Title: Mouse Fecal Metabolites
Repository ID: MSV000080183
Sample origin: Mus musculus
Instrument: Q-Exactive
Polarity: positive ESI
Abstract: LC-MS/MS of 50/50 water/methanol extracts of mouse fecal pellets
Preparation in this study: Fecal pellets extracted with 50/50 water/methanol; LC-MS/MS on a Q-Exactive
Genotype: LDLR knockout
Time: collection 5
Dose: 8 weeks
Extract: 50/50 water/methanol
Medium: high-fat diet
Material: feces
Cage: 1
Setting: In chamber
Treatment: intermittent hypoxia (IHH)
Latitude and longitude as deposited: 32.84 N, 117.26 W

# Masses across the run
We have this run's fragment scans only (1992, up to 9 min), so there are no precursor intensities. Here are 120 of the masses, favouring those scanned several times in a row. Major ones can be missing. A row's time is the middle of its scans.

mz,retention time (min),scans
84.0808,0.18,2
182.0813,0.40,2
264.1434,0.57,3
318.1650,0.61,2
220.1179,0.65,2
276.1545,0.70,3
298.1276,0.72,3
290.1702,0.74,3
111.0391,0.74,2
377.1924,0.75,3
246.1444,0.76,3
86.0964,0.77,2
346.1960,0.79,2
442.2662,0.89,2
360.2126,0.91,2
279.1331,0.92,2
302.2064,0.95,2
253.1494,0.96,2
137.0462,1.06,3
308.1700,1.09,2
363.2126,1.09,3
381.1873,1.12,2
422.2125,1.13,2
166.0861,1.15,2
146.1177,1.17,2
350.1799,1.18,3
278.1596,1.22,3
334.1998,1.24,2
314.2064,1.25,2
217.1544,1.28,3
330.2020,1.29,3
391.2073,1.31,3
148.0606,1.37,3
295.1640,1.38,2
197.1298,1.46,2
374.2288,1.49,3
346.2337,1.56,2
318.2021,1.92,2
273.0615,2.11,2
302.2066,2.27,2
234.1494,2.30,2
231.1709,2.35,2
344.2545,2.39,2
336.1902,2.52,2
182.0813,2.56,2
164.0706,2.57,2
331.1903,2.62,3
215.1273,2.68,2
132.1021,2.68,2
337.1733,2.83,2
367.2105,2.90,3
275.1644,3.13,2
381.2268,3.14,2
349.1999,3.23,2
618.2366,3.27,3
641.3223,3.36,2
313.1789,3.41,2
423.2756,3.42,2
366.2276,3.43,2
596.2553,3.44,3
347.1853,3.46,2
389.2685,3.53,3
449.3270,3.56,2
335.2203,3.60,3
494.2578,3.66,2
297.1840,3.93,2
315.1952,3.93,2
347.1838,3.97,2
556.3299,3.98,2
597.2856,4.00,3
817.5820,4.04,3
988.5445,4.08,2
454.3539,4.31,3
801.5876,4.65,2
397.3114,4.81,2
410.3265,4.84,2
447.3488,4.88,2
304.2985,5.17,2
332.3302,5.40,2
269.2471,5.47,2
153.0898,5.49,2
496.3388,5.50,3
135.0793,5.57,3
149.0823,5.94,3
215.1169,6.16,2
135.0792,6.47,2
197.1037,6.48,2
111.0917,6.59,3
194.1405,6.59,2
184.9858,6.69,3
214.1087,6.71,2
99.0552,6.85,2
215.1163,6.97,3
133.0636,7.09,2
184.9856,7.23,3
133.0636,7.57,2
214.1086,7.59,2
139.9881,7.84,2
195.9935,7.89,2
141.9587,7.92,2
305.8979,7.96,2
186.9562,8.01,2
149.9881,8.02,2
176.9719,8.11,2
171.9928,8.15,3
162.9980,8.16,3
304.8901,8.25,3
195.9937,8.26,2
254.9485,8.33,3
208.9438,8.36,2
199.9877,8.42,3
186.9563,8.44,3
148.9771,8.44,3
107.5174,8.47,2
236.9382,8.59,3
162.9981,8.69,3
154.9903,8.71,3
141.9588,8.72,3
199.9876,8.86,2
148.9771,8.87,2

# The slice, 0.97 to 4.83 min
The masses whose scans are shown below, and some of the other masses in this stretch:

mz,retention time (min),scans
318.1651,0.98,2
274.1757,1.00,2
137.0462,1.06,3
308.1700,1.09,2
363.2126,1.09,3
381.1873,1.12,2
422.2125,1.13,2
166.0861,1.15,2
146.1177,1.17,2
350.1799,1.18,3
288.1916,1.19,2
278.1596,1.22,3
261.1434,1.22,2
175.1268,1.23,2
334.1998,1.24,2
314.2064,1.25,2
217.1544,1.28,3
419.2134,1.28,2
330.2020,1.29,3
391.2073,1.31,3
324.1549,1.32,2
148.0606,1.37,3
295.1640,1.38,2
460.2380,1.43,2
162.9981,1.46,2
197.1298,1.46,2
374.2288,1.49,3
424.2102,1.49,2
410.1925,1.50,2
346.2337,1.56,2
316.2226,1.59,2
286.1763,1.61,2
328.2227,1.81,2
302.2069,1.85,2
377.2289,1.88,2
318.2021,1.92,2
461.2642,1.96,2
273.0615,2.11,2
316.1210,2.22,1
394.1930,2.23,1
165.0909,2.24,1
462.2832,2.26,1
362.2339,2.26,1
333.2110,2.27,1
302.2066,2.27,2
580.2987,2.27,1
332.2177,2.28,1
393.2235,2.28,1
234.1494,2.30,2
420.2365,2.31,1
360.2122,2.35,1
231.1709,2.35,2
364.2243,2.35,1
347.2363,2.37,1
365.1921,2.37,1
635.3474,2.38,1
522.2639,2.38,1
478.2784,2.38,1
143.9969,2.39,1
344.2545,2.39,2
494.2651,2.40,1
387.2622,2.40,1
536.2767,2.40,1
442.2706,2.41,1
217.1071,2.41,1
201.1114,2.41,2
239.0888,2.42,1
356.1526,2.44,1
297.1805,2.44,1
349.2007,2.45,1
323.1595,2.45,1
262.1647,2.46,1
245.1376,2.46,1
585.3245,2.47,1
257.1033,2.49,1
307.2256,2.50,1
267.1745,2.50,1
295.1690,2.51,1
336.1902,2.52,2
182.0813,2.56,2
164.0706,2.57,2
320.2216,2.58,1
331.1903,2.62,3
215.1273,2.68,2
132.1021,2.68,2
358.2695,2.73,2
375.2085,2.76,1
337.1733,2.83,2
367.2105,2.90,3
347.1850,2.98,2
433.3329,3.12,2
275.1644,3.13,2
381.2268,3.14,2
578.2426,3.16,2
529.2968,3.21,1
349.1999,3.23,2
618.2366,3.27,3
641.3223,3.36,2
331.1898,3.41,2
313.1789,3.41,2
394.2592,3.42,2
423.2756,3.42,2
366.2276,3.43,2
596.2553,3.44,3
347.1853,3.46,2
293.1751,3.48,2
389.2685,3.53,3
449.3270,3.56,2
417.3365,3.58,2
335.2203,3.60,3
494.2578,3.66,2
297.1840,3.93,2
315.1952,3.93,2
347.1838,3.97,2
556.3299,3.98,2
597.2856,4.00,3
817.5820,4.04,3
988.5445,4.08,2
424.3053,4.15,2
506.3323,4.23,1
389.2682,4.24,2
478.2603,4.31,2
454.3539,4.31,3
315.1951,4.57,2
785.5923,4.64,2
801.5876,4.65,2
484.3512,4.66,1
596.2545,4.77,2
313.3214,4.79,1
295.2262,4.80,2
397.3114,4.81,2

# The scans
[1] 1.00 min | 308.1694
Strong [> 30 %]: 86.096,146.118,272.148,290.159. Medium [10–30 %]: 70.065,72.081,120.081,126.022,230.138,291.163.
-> Tentative composition C13H26NO7+.

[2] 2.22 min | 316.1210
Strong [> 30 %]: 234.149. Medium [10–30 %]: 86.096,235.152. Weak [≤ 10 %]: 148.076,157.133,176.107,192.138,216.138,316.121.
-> Tentative composition C14H22NO5S+.

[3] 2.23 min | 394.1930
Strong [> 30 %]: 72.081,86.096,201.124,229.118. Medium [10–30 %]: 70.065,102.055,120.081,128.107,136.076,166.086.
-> Fragments with one fitting formula: 120.081 C8H10N+, 102.055 C4H8NO2+, 86.096 C5H12N+, 72.081 C4H10N+, 70.065 C4H8N+.

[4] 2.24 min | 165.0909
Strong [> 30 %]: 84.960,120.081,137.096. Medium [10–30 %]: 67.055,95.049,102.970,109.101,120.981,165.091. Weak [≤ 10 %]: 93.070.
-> Mass differences fit CO to 137.096. Fragments with one fitting formula: 120.081 C8H10N+, 109.101 C8H13+, 93.070 C7H9+, 67.055 C5H7+.

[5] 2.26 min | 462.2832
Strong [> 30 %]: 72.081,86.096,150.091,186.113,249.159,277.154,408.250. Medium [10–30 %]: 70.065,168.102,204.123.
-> Fragments with one fitting formula: 86.096 C5H12N+, 72.081 C4H10N+, 70.065 C4H8N+.

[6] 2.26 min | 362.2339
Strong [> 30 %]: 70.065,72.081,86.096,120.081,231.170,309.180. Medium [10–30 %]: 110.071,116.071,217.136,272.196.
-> Fragments with one fitting formula: 120.081 C8H10N+, 116.071 C5H10NO2+, 86.096 C5H12N+, 72.081 C4H10N+, 70.065 C4H8N+.

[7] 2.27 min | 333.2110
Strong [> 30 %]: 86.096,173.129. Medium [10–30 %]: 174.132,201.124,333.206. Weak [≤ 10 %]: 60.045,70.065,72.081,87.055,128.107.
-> Fragments with one fitting formula: 87.055 C3H7N2O+, 86.096 C5H12N+, 72.081 C4H10N+, 70.065 C4H8N+, 60.045 C2H6NO+.

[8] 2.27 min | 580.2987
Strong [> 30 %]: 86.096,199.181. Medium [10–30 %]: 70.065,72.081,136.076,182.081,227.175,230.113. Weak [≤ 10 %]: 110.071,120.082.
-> Fragments with one fitting formula: 86.096 C5H12N+, 72.081 C4H10N+, 70.065 C4H8N+.

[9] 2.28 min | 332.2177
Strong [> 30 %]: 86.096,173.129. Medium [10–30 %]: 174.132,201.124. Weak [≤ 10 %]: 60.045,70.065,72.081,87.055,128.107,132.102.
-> Ion C15H30N3O5+, likely [M+H]+ of C15H29N3O5; structure open.
Candidates for C15H29N3O5 [M+H]+, with the chance of each: Ser-Ile-Ile, CCC(C)C(NC(=O)C(NC(=O)C(N)CO)C(C)CC)C(=O)O 0.16; Ser-Ile-Leu, CCC(C)C(NC(=O)C(N)CO)C(=O)NC(CC(C)C)C(=O)O 0.10; Ser-Leu-Leu, CC(C)CC(NC(=O)C(CC(C)C)NC(=O)C(N)CO)C(=O)O 0.04; Ser-Leu-Ile, CCC(C)C(NC(=O)C(CC(C)C)NC(=O)C(N)CO)C(=O)O 0.04; none of these 0.66

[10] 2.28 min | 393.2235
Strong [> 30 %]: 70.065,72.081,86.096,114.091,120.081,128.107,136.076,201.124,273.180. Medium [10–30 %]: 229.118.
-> Fragments with one fitting formula: 120.081 C8H10N+, 86.096 C5H12N+, 72.081 C4H10N+, 70.065 C4H8N+. Ranked ion formulas (unconfirmed): C17H33N2O8+ 0.23.

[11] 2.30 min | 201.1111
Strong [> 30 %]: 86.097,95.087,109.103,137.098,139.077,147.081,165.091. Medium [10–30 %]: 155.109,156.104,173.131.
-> Mass differences fit 2 H2O to 165.091, 3 H2O to 147.081.

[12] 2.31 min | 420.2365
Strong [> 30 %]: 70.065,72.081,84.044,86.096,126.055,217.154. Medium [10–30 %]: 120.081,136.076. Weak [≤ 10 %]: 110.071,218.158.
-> Tentative composition C18H34N3O8+.

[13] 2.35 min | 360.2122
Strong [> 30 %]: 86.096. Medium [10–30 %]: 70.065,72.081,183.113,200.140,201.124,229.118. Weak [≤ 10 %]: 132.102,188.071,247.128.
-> Ion C16H30N3O6+, likely [M+H]+ of C16H29N3O6; structure open.
Candidates for C16H29N3O6 [M+H]+, with the chance of each: Ile-Asp-Ile, CCC(C)C(N)C(=O)NC(CC(=O)O)C(=O)NC(C(=O)O)C(C)CC 0.13; Leu-Asp-Ile, CCC(C)C(NC(=O)C(CC(=O)O)NC(=O)C(N)CC(C)C)C(=O)O 0.08; Ile-Asp-Leu, CCC(C)C(N)C(=O)NC(CC(=O)O)C(=O)NC(CC(C)C)C(=O)O 0.06; Leu-Asp-Leu, CC(C)CC(N)C(=O)NC(CC(=O)O)C(=O)NC(CC(C)C)C(=O)O 0.06; none of these 0.67

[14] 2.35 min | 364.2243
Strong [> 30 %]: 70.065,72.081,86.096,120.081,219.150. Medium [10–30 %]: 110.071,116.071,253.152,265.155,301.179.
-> Ion C19H30N3O4+, likely [M+H]+ of C19H29N3O4; structure open.
Candidates for C19H29N3O4 [M+H]+, with the chance of each: Phe-Val-Val, CC(C)C(NC(=O)C(NC(=O)C(N)Cc1ccccc1)C(C)C)C(=O)O 0.06; Val-Phe-Val, CC(C)C(N)C(=O)NC(Cc1ccccc1)C(=O)NC(C(=O)O)C(C)C 0.04; none of these 0.90

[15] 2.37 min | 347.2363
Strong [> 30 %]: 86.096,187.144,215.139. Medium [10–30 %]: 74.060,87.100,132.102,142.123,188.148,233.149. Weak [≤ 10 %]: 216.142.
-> Fragments with one fitting formula: 86.096 C5H12N+, 74.060 C3H8NO+. Ranked ion formulas (unconfirmed): C17H35N2O3S+ 0.15.

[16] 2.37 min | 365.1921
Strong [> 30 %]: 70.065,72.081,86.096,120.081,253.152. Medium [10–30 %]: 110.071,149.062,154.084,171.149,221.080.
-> Fragments with one fitting formula: 120.081 C8H10N+, 86.096 C5H12N+, 72.081 C4H10N+, 70.065 C4H8N+.

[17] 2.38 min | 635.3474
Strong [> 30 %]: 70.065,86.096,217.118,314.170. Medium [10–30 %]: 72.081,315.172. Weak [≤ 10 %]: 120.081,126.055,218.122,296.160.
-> Fragments with one fitting formula: 120.081 C8H10N+, 86.096 C5H12N+, 72.081 C4H10N+, 70.065 C4H8N+.

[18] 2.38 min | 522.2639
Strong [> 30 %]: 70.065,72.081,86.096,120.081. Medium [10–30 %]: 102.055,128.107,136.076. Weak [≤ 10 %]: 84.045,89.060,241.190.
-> Fragments with one fitting formula: 120.081 C8H10N+, 102.055 C4H8NO2+, 86.096 C5H12N+, 72.081 C4H10N+, 70.065 C4H8N+.

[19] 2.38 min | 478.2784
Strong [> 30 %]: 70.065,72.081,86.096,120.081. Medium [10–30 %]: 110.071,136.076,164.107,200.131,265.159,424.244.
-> Tentative composition C21H40N3O9+. This scan alone may not settle the call.

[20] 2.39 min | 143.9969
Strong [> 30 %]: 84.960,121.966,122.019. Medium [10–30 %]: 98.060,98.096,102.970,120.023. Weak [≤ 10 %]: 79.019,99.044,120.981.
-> Reads as inorganic or metal-containing ion. This scan alone may not settle the call.

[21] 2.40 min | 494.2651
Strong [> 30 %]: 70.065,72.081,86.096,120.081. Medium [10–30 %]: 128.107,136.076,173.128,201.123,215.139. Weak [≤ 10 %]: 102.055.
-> Fragments with one fitting formula: 120.081 C8H10N+, 102.055 C4H8NO2+, 86.096 C5H12N+, 72.081 C4H10N+, 70.065 C4H8N+.

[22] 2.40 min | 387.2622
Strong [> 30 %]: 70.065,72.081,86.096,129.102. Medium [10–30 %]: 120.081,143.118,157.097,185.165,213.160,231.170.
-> Ion C18H35N4O5+, likely [M+H]+ of C18H34N4O5; structure open. Class: Polypeptides.
Candidates for C18H34N4O5 [M+H]+, with the chance of each: CCC(C)C(NC(=O)C(NC(=O)C(NC(=O)CN)C(C)C)C(C)C)C(=O)O (in silico) 0.08; CC(C)CC(NC(=O)C(NC(=O)C(NC(=O)CN)C(C)C)C(C)C)C(=O)O (in silico) 0.03; none of these 0.89

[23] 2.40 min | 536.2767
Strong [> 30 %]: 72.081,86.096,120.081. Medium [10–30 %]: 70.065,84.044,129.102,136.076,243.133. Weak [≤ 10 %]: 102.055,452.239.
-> Fragments with one fitting formula: 120.081 C8H10N+, 86.096 C5H12N+, 84.044 C4H6NO+, 72.081 C4H10N+, 70.065 C4H8N+.

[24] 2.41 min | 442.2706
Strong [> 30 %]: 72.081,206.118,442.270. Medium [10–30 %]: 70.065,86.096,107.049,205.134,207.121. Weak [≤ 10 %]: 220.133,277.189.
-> Ion C25H36N3O4+, likely [M+H]+ of C25H35N3O4; structure open.
Candidates for C25H35N3O4 [M+H]+, with the chance of each: NCCCCN(CCCNC(=O)CCc1ccc(O)cc1)C(=O)CCc1ccc(O)cc1 (in silico) 0.09; O=C(CCc1ccc(O)cc1)NCCCCNCCCNC(=O)CCc1ccc(O)cc1 (in silico) 0.05; none of these 0.86

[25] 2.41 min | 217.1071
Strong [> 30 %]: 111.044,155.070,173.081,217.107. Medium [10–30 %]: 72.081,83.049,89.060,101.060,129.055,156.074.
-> [M+H]+ of C10H16O5; best candidate, uncertain: Lactone G (AA-DEG), O=C1CCCCC(=O)OCCOCCO1.
Candidates for C10H16O5 [M+H]+, with the chance of each: Lactone G (AA-DEG), O=C1CCCCC(=O)OCCOCCO1 0.61; none of these 0.39

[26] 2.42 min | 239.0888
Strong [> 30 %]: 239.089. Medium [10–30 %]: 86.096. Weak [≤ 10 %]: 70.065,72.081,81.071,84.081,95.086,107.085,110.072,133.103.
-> Appears at about the same time as scan 25, and together they fit one molecule, C10H16O5, as [M+H]+ there and [M+Na]+ here. Going by this scan only: Fragments with one fitting formula: 107.085 C8H11+, 86.096 C5H12N+, 84.081 C5H10N+, 72.081 C4H10N+, 70.065 C4H8N+.

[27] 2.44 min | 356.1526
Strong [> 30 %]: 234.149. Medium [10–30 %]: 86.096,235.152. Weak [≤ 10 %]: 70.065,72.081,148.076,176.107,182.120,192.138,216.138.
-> Fragments with one fitting formula: 86.096 C5H12N+, 72.081 C4H10N+, 70.065 C4H8N+. Ranked ion formulas (unconfirmed): C17H26NO5S+ 0.41.

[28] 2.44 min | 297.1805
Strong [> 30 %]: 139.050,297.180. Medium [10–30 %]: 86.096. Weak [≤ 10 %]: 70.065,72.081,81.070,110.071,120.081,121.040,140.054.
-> Tentative composition C15H25N2O4+. This ion alone may not settle the call.

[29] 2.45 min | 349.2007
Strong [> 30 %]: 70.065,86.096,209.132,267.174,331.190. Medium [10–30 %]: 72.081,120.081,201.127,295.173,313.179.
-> Mass differences fit H2O to 331.190, 2 H2O to 313.179. Fragments with one fitting formula: 120.081 C8H10N+, 86.096 C5H12N+, 72.081 C4H10N+, 70.065 C4H8N+.

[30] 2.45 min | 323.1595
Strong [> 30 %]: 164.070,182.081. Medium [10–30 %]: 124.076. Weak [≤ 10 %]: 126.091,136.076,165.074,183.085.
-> Tentative composition C16H23N2O5+.

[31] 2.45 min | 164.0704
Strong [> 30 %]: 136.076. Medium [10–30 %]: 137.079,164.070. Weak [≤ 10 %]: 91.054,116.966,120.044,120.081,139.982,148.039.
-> Mass differences fit CO to 136.076. [M+H-H2O]+ of C9H11NO3; a weak lead is Tyrosine, NC(Cc1ccc(O)cc1)C(=O)O or something close to it. This scan alone may not settle the call.

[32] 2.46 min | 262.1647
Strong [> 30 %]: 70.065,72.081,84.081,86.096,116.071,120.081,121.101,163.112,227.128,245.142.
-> Mass differences fit H2O + NH3 to 227.128. Tentative composition C12H24NO5+.

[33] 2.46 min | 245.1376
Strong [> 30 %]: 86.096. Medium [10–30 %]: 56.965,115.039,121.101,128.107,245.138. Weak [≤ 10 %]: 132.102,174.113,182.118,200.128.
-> Fragments with one fitting formula: 121.101 C9H13+, 115.039 C5H7O3+, 86.096 C5H12N+.

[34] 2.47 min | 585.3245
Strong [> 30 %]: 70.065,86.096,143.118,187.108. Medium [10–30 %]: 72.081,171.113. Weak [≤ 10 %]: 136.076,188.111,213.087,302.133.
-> Ion C26H45N6O9+, likely [M+H]+ of C26H44N6O9; structure open.

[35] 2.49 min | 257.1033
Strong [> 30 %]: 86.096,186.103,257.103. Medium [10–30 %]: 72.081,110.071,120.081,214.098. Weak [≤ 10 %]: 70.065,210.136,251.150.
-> Mass differences fit HNCO to 214.098. [M+H]+ of C13H12N4O2; best candidate, uncertain: Lumiflavin, Cc1cc2nc3c(O)nc(=O)nc-3n(C)c2cc1C.
Candidates for C13H12N4O2 [M+H]+, with the chance of each: Lumiflavin, Cc1cc2nc3c(O)nc(=O)nc-3n(C)c2cc1C 0.57; 1,7,8-trimethylbenzo[g]pteridine-2,4-dione, Cc1cc2nc3c(=O)[nH]c(=O)n(C)c3nc2cc1C 0.03; 8,9,10-trimethylbenzo[g]pteridine-2,4-dione, Cc1ccc2nc3c(=O)[nH]c(=O)nc-3n(C)c2c1C 0.03; none of these 0.37

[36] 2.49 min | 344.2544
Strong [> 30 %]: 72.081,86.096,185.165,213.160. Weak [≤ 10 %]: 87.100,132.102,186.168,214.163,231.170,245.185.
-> Ion C17H34N3O4+, likely [M+H]+ of C17H33N3O4; structure open. Class: Polypeptides.
Candidates for C17H33N3O4 [M+H]+, with the chance of each: Val-Ile-Ile, CCC(C)C(NC(=O)C(NC(=O)C(N)C(C)C)C(C)CC)C(=O)O 0.06; Val-Ile-Leu, CCC(C)C(NC(=O)C(N)C(C)C)C(=O)NC(CC(C)C)C(=O)O 0.04; Val-Leu-Ile, CCC(C)C(NC(=O)C(CC(C)C)NC(=O)C(N)C(C)C)C(=O)O 0.03; none of these 0.87

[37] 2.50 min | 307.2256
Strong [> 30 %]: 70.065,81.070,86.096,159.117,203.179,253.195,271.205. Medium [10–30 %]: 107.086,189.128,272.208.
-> Mass differences fit 2 H2O to 271.205, 3 H2O to 253.195. Fragments with one fitting formula: 159.117 C12H15+, 107.086 C8H11+, 86.096 C5H12N+, 81.070 C6H9+, 70.065 C4H8N+.

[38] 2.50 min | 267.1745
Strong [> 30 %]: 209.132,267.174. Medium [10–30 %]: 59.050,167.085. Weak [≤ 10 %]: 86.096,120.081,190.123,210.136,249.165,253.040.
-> Mass differences fit H2O to 249.165. Fragments with one fitting formula: 86.096 C5H12N+, 59.050 C3H7O+.

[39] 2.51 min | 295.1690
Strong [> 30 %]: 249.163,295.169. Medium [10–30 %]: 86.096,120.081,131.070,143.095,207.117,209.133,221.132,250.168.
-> Mass differences fit CH2O2 to 249.163. Fragments with one fitting formula: 120.081 C8H10N+, 86.096 C5H12N+.

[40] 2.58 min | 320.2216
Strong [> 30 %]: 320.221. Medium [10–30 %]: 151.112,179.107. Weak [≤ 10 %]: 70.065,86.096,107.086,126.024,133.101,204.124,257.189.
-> Ion formula C19H30NO3+; adduct and structure open.

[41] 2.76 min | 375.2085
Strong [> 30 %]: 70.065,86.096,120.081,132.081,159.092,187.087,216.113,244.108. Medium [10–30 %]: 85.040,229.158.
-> Fragments with one fitting formula: 159.092 C10H11N2+, 132.081 C9H10N+, 120.081 C8H10N+, 86.096 C5H12N+, 70.065 C4H8N+.

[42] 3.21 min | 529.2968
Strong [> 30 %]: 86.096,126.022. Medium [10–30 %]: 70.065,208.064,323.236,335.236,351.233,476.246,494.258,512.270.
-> Mass differences fit NH3 to 512.270, H2O + NH3 to 494.258. Tentative composition C26H45N2O7S+. This ion alone may not settle the call.

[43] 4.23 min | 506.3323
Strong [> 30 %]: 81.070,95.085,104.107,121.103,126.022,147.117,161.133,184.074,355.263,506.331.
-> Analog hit: Taurochenodeoxycholic acid | CC(CCC(=O)NCCS(=O)(=O)O)C1CCC2C3C(O)CC4CC(O)CCC4(C)C3CCC12C | [M+H-2H2O]+ | delta +42.0470 | +C3H6. Ion formula C29H48NO4S+. The link is tentative.

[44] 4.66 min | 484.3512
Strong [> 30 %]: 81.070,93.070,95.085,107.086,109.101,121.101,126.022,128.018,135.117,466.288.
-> Fragments with one fitting formula: 135.117 C10H15+, 121.101 C9H13+, 107.086 C8H11+, 95.085 C7H11+, 81.070 C6H9+.

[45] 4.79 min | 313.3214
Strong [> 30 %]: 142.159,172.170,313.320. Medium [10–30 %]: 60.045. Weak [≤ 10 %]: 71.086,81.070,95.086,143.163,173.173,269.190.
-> Ion C19H41N2O+, likely [M+H]+ of C19H40N2O; structure open. Class: Carboxylic acids and derivatives.

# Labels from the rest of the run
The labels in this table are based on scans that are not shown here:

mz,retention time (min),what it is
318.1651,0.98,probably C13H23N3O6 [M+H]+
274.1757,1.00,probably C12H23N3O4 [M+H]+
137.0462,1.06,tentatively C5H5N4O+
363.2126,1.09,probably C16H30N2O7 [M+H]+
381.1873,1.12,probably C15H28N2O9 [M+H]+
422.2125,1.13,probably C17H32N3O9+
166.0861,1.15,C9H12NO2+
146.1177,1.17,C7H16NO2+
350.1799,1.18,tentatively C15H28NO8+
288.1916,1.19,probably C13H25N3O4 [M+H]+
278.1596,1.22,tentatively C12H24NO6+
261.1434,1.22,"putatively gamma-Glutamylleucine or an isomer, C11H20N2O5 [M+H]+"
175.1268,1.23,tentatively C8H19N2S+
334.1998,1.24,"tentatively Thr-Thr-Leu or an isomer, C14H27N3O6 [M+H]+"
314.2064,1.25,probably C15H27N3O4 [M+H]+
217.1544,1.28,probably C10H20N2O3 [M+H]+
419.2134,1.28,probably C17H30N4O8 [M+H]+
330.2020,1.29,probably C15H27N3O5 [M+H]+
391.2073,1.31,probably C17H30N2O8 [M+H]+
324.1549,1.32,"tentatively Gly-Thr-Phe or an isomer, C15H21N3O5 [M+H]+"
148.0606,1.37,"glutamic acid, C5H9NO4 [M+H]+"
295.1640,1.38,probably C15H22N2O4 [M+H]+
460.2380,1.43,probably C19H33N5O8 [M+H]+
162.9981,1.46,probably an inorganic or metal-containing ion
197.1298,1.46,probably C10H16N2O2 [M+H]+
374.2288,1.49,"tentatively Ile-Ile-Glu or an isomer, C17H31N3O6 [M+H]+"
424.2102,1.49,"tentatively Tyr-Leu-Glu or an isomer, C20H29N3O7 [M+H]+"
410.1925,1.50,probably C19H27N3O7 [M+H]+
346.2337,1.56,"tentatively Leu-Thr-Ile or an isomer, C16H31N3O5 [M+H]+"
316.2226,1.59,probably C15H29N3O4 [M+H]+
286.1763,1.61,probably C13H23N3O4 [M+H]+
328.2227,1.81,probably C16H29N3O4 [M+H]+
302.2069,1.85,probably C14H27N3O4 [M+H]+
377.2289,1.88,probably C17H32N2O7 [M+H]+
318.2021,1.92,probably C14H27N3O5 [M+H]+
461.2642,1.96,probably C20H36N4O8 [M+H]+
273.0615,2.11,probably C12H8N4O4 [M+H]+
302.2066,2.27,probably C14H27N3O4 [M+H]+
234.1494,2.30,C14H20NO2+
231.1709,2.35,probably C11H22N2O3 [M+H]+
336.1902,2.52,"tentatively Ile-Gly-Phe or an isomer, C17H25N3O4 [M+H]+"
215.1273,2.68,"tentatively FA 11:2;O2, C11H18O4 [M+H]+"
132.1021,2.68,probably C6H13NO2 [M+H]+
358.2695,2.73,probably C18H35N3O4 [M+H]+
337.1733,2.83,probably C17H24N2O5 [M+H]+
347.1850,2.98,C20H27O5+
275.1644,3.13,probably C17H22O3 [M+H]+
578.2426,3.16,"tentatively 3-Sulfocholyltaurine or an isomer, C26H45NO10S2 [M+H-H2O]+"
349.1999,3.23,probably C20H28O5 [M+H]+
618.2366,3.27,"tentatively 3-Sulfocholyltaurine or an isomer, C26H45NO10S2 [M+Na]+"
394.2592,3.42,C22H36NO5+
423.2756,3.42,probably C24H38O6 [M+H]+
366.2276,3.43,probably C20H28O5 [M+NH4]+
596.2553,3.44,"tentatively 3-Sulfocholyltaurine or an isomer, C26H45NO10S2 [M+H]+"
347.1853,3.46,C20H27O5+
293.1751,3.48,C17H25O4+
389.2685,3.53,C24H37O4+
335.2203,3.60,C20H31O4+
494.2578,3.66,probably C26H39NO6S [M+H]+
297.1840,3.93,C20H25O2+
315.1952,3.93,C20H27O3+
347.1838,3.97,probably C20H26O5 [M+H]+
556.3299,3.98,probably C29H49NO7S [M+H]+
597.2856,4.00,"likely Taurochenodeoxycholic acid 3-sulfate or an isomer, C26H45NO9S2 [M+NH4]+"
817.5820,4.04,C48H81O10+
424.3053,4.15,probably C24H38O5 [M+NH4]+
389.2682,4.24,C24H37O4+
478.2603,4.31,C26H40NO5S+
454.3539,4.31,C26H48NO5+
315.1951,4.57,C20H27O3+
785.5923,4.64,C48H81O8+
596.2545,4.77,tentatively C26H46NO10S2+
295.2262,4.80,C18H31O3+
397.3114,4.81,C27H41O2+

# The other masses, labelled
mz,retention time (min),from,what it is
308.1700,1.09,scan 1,tentatively C13H26NO7+
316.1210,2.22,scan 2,tentatively C14H22NO5S+
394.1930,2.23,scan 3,unknown
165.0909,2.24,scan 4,unknown
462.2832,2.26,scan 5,unknown
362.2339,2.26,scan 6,unknown
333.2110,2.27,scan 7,unknown
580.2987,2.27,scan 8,unknown
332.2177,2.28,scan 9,probably C15H29N3O5 [M+H]+
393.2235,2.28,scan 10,unknown
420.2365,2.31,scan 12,tentatively C18H34N3O8+
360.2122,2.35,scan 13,probably C16H29N3O6 [M+H]+
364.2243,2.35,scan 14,probably C19H29N3O4 [M+H]+
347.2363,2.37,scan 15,unknown
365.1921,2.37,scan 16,unknown
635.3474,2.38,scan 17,unknown
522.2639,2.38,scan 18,unknown
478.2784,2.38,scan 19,tentatively C21H40N3O9+
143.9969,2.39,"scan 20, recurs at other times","probably an inorganic or metal-containing ion (perhaps background, or a peak's tail)"
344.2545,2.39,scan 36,probably C17H33N3O4 [M+H]+
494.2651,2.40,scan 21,unknown
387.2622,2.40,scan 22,probably C18H34N4O5 [M+H]+
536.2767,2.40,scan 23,unknown
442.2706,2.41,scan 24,probably C25H35N3O4 [M+H]+
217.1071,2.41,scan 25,"tentatively Lactone G (AA-DEG), C10H16O5 [M+H]+, usually a lab contaminant"
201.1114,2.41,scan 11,unknown
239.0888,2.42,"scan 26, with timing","probably [M+Na]+ of the molecule that gives 217.1071 (tentatively Lactone G (AA-DEG)), usually a lab contaminant"
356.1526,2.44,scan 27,unknown
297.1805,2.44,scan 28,tentatively C15H25N2O4+
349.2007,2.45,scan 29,unknown
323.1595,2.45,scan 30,tentatively C16H23N2O5+
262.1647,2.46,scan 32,tentatively C12H24NO5+
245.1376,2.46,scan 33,unknown
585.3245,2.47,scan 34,probably C26H44N6O9 [M+H]+
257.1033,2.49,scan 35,"tentatively Lumiflavin, C13H12N4O2 [M+H]+"
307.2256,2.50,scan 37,unknown
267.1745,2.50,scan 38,unknown
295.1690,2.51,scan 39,unknown
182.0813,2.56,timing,probably [M+H]+ of the molecule that gives 164.0706 (tentatively Tyrosine or an isomer)
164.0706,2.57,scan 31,"tentatively Tyrosine or an isomer, C9H11NO3 [M+H-H2O]+"
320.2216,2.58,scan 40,C19H30NO3+
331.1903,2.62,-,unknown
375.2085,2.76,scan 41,unknown
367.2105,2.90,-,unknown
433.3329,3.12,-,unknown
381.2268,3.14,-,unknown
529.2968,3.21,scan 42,tentatively C26H45N2O7S+
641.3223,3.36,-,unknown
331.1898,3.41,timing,probably [M+H-H2O]+ of the molecule that gives 366.2276 (C20H28O5)
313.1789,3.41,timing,probably [M+H-2H2O]+ of the molecule that gives 366.2276 (C20H28O5)
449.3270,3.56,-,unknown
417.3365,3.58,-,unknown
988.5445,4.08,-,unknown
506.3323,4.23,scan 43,C29H48NO4S+
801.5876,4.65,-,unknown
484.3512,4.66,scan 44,unknown
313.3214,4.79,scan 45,probably C19H40N2O [M+H]+

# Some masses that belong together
- At 2.41 min, 2 masses probably come from one molecule, tentatively Lactone G (AA-DEG) (C10H16O5), usually a lab contaminant: 217.1071 [M+H]+ and 239.0888 [M+Na]+.
- At 2.57 min, 2 masses probably come from one molecule, tentatively Tyrosine or an isomer (C9H11NO3): 164.0706 [M+H-H2O]+ and 182.0813 [M+H]+.
- At 3.43 min, 3 masses probably come from one molecule, C20H28O5: 366.2276 [M+NH4]+, 331.1898 [M+H-H2O]+ and 313.1789 [M+H-2H2O]+.